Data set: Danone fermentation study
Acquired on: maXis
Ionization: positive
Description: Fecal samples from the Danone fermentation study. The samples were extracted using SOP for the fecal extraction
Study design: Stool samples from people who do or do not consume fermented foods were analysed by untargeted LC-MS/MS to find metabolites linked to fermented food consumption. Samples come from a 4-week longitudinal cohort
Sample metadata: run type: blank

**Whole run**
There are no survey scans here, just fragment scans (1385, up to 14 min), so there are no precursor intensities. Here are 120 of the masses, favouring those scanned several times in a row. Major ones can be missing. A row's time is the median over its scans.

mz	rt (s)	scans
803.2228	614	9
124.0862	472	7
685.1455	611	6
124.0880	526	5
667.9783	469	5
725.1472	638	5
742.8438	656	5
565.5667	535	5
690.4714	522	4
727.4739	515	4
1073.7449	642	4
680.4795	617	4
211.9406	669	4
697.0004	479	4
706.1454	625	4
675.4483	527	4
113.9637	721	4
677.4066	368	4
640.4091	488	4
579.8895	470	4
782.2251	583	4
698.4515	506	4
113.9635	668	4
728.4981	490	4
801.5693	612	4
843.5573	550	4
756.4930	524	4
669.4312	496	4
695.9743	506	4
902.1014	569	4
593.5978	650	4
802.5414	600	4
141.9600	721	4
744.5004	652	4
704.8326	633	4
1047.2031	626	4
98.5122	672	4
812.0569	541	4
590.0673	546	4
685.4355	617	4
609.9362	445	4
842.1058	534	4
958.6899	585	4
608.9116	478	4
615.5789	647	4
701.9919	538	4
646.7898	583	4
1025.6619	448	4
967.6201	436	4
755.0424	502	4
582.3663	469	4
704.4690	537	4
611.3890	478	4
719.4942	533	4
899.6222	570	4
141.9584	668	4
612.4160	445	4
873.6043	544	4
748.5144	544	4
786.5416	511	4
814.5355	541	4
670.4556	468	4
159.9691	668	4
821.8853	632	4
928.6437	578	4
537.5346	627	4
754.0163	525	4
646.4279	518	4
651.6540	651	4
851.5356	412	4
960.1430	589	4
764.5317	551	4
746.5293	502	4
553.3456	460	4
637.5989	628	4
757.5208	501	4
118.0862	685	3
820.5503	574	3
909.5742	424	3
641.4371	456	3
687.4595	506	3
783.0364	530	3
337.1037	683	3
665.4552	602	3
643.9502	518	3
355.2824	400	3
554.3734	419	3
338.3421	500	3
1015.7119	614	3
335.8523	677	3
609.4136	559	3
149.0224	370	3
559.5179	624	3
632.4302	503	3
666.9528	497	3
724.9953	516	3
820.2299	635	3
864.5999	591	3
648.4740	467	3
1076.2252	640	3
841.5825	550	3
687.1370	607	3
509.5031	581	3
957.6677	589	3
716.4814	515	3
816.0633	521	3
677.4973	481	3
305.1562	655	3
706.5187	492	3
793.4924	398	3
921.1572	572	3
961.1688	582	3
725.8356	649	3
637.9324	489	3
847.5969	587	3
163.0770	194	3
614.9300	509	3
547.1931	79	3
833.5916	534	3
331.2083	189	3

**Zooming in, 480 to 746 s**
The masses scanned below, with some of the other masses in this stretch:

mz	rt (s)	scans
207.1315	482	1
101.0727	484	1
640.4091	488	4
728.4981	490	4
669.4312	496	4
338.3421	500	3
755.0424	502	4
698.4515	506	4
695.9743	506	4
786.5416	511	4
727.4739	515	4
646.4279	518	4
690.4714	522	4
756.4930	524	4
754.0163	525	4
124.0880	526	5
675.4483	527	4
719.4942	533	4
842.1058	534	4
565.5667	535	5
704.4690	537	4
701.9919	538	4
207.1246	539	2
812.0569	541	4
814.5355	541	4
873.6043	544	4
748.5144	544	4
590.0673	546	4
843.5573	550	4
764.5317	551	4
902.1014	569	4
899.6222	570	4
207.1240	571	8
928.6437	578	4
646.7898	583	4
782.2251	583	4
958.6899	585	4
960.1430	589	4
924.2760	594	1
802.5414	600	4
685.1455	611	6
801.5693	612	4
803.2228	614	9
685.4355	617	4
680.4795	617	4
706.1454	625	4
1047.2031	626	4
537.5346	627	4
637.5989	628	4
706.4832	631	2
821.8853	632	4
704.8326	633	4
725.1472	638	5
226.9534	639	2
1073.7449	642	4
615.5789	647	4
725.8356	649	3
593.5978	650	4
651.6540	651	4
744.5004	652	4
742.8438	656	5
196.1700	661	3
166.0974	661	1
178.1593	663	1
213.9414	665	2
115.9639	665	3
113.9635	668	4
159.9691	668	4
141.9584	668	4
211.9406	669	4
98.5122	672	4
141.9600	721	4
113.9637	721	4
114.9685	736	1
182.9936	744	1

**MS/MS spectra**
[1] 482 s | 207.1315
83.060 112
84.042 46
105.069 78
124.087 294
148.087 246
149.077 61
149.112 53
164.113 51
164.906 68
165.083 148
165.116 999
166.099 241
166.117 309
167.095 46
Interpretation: No annotation.

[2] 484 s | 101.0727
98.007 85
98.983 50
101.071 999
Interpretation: Tentative composition C4H9N2O+.

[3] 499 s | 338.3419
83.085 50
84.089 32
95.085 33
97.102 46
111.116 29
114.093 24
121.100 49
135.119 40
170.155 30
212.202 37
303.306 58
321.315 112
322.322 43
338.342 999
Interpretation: Ion C22H44NO+, likely [M+H]+ of C22H43NO; structure open. Estimated probability 0.96. Likely class: Fatty Acyls.
Fragment ions: 338.342 = C22H44NO+ precursor; 321.315 = C22H41O+; 212.202 = C13H26NO+; 170.155 = C10H20NO+; 97.102 = C7H13+; 95.085 = C7H11+; 83.085 = C6H11+

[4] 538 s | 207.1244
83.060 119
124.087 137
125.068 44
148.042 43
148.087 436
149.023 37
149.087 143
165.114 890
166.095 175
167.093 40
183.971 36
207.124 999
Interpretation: Ion formula C10H15N4O+; adduct and structure open. Estimated probability 1.00.
Fragment ions: 207.124 = C10H15N4O+ precursor; 167.093 = C7H11N4O+; 165.114 = C8H13N4+; 148.087 = C8H10N3+; 124.087 = C6H10N3+; 83.060 = C4H7N2+

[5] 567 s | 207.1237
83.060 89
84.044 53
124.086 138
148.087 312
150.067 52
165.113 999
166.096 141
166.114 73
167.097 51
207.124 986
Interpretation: Ion C10H15N4O+, likely [M+H]+ of C10H14N4O; structure open. Estimated probability 0.79.
Fragment ions: 207.124 = C10H15N4O+ precursor; 165.113 = C8H13N4+; 148.087 = C8H10N3+; 124.086 = C6H10N3+; 84.044 = C4H6NO+; 83.060 = C4H7N2+

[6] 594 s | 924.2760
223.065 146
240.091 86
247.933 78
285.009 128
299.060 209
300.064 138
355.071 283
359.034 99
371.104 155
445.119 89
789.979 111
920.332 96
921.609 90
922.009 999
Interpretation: Reads as siloxane background ion. A better scan would help confirm this. Estimated probability 0.92.

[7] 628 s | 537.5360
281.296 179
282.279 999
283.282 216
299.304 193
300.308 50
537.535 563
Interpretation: Tentatively N-[2-(hexadecanoylamino)ethyl]hexadecanamide, CCCCCCCCCCCCCCCC(=O)NCCNC(=O)CCCCCCCCCCCCCCC or a related isomer (C34H68N2O2, [M+H]+). Estimated probability 0.68. Likely class: Fatty Acyls.
Fragment ions: 537.535 = C34H69N2O2+ precursor; 299.304 = C18H39N2O+; 282.279 = C18H36NO+; 281.296 = C18H37N2+

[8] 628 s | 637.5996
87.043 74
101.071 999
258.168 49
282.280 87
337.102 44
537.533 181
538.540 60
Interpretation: Reads as inorganic or metal-containing ion. A better scan would help confirm this. Estimated probability 0.78.

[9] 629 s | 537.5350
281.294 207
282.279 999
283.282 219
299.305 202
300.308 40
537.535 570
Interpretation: Tentatively N-[2-(hexadecanoylamino)ethyl]hexadecanamide, CCCCCCCCCCCCCCCC(=O)NCCNC(=O)CCCCCCCCCCCCCCC or a related isomer (C34H68N2O2, [M+H]+). Estimated probability 0.68. Likely class: Fatty Acyls.
Fragment ions: 537.535 = C34H69N2O2+ precursor; 299.305 = C18H39N2O+; 282.279 = C18H36NO+; 281.294 = C18H37N2+

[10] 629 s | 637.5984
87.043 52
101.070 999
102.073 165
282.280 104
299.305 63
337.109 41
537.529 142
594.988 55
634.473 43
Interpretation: Reads as inorganic or metal-containing ion. A better scan would help confirm this. Estimated probability 0.74.

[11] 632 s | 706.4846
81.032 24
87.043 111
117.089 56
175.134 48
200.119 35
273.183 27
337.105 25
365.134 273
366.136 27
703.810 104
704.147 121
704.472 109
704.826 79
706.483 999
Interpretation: Low-mass fragments fit 87.043 C4H7O2+.

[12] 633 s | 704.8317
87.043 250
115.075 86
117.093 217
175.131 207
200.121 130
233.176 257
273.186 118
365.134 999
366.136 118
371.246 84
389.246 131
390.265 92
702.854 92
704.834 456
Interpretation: Low-mass fragments fit 115.075 C6H11O2+, 87.043 C4H7O2+.

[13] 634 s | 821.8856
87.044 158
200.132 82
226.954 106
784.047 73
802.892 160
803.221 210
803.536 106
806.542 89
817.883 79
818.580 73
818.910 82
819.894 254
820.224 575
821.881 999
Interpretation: Low-mass fragments fit 87.044 C4H7O2+.

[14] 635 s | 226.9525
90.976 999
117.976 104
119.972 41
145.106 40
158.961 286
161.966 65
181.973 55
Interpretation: Reads as salt cluster ion. Estimated probability 0.80.

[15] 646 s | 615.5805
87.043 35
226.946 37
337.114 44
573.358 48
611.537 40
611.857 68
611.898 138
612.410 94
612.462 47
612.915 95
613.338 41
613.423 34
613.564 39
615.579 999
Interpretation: Tentative composition C38H76N2NaO2+. Another ion of the same compound would help confirm this.

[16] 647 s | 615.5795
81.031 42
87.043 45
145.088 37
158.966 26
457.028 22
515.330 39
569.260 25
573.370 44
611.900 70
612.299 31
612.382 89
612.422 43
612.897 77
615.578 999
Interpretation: Tentative composition C38H76N2NaO2+. Another ion of the same compound would help confirm this.

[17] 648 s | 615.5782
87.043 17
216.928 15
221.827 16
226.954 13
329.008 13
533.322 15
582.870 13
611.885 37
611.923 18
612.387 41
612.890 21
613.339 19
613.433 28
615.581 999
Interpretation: Tentative composition C38H76N2NaO2+. Another ion of the same compound would help confirm this.

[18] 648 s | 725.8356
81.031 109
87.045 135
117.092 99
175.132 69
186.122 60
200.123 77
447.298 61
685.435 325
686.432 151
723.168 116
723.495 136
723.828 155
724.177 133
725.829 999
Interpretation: Low-mass fragments fit 117.092 C6H13O2+, 87.045 C4H7O2+.

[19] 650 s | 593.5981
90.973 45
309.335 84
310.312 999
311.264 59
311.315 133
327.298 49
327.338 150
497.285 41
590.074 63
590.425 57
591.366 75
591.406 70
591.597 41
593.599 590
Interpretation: Ion C38H77N2O2+, likely [M+H]+ of C38H76N2O2; structure open. Estimated probability 0.74. Likely class: Fatty Acyls.
Fragment ions: 593.599 = C38H77N2O2+ precursor; 327.338 = C20H43N2O+; 310.312 = C20H40NO+
Ranked candidates for C38H76N2O2 [M+H]+: CCCCCCCCCCCCCCCCCC(=O)NCCNC(=O)CCCCCCCCCCCCCCCCC (42%); CC(C)CCCCCCCCCCCCCCC(=O)NCCNC(=O)CCCCCCCCCCCCCCC(C)C (13%); none of these (45%)

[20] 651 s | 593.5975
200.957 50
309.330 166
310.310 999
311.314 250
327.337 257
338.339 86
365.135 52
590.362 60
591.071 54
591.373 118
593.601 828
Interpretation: Tentatively CCCCCCCCCCCCCCCCCC(=O)NCCNC(=O)CCCCCCCCCCCCCCCCC or a related isomer (C38H76N2O2, [M+H]+). A better scan would help confirm this. Estimated probability 0.66.
Fragment ions: 593.601 = C38H77N2O2+ precursor; 327.337 = C20H43N2O+; 310.310 = C20H40NO+

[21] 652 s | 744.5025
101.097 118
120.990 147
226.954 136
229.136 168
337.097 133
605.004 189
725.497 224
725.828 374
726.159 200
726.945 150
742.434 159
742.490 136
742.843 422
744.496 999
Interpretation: Low-mass fragments fit 101.097 C6H13O+.

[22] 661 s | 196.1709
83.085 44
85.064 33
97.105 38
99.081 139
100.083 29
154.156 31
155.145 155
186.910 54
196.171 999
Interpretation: Low-mass fragments fit 99.081 C6H11O+, 83.085 C6H11+.

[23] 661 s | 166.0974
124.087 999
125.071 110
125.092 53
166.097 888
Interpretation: Ion C8H12N3O+, likely [M+H]+ of C8H11N3O; structure open. Estimated probability 1.00. Likely class: Organonitrogen compounds.
Fragment ions: 166.097 = C8H12N3O+ precursor; 125.071 = C6H9N2O+; 124.087 = C6H10N3+
Ranked candidates for C8H11N3O [M+H]+: N-(4,6-dimethylpyrimidin-2-yl)acetamide, CC(=O)Nc1nc(C)cc(C)n1 (5%); N-(2,5-dimethylpyrimidin-4-yl)acetamide, CC(=O)Nc1nc(C)ncc1C (in silico) (5%); none of these (90%)

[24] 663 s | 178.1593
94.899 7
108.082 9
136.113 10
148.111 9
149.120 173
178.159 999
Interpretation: Ion C12H20N+, likely [M+H]+ of C12H19N; structure open. Estimated probability 0.92.
Fragment ions: 178.159 = C12H20N+ precursor; 149.120 = C10H15N+•; 148.111 = C10H14N+; 136.113 = C9H14N+

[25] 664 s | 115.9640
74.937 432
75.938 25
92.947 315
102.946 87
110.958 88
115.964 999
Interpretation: Reads as inorganic or metal-containing ion. Estimated probability 0.80.

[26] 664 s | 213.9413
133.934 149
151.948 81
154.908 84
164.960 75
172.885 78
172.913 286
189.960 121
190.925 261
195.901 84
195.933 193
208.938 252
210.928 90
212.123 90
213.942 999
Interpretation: Reads as inorganic or metal-containing ion. Estimated probability 0.65.

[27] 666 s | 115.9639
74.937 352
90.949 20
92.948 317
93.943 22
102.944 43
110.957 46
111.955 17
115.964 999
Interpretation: Reads as inorganic or metal-containing ion. Estimated probability 0.80.

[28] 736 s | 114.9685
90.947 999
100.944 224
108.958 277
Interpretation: Reads as inorganic or metal-containing ion. A better scan would help confirm this. Estimated probability 0.74.

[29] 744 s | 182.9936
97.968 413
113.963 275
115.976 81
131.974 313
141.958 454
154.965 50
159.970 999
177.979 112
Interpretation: Reads as inorganic or metal-containing ion. Estimated probability 0.80.

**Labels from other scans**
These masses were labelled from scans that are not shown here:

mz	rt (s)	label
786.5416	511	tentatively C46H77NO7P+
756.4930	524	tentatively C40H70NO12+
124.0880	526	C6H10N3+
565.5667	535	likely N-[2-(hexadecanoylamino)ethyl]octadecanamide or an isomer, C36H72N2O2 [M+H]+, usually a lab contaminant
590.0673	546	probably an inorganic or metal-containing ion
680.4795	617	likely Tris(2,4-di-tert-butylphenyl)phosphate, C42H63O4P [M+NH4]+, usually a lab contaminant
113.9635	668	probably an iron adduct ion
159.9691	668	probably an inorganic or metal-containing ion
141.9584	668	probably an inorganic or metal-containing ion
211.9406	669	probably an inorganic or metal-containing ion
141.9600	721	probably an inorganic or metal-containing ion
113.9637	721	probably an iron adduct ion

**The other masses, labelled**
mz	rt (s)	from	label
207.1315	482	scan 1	unknown
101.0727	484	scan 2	tentatively C4H9N2O+
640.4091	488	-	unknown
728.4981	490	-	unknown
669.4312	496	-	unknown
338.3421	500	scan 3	probably C22H43NO [M+H]+
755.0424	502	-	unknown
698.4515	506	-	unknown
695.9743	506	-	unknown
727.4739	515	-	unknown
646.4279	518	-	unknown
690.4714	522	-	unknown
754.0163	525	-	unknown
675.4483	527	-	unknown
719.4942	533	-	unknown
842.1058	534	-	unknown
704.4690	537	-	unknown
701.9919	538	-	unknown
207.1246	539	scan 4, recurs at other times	C10H15N4O+ (perhaps background, or a peak's tail)
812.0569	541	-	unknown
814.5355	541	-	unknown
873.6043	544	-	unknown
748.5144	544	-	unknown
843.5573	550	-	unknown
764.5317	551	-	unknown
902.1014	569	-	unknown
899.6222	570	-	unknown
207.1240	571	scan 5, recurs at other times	probably C10H14N4O [M+H]+ (perhaps background, or a peak's tail)
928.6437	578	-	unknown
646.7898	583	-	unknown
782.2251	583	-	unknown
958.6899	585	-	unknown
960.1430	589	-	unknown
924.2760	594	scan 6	probably a siloxane background ion
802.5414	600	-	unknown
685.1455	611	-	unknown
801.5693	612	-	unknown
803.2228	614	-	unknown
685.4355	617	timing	probably [M+Na]+ of the molecule that gives 680.4795 (likely Tris(2,4-di-tert-butylphenyl)phosphate), usually a lab contaminant
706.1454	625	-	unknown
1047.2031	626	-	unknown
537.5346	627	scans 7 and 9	tentatively N-[2-(hexadecanoylamino)ethyl]hexadecanamide or an isomer, C34H68N2O2 [M+H]+, usually a lab contaminant
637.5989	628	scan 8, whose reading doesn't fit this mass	unknown
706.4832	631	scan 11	unknown
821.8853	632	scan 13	unknown
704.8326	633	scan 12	unknown
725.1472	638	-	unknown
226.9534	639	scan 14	probably a salt cluster ion
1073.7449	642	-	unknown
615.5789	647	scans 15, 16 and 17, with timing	probably [M+Na]+ of the molecule that gives 593.5978 (C38H76N2O2), usually a lab contaminant
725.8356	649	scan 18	unknown
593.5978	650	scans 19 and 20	tentatively CCCCCCCCCCCCCCCCCC(=O)NCCNC(=O)CCCCCCCCCCCCCCCCC or an isomer, C38H76N2O2 [M+H]+, usually a lab contaminant
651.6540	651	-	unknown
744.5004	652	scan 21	unknown
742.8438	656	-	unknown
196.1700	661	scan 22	unknown
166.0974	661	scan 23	probably C8H11N3O [M+H]+
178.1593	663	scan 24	probably C12H19N [M+H]+
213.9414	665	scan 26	probably an inorganic or metal-containing ion
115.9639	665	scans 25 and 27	probably an inorganic or metal-containing ion
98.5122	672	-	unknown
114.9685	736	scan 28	probably an inorganic or metal-containing ion
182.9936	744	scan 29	probably an inorganic or metal-containing ion

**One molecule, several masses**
- At 617 s, 2 masses probably come from one molecule, likely Tris(2,4-di-tert-butylphenyl)phosphate (C42H63O4P), usually a lab contaminant: 680.4795 [M+NH4]+ and 685.4355 [M+Na]+.
- At 650 s, 2 masses probably come from one molecule, tentatively CCCCCCCCCCCCCCCCCC(=O)NCCNC(=O)CCCCCCCCCCCCCCCCC or an isomer (C38H76N2O2), usually a lab contaminant: 593.5978 [M+H]+ and 615.5789 [M+Na]+.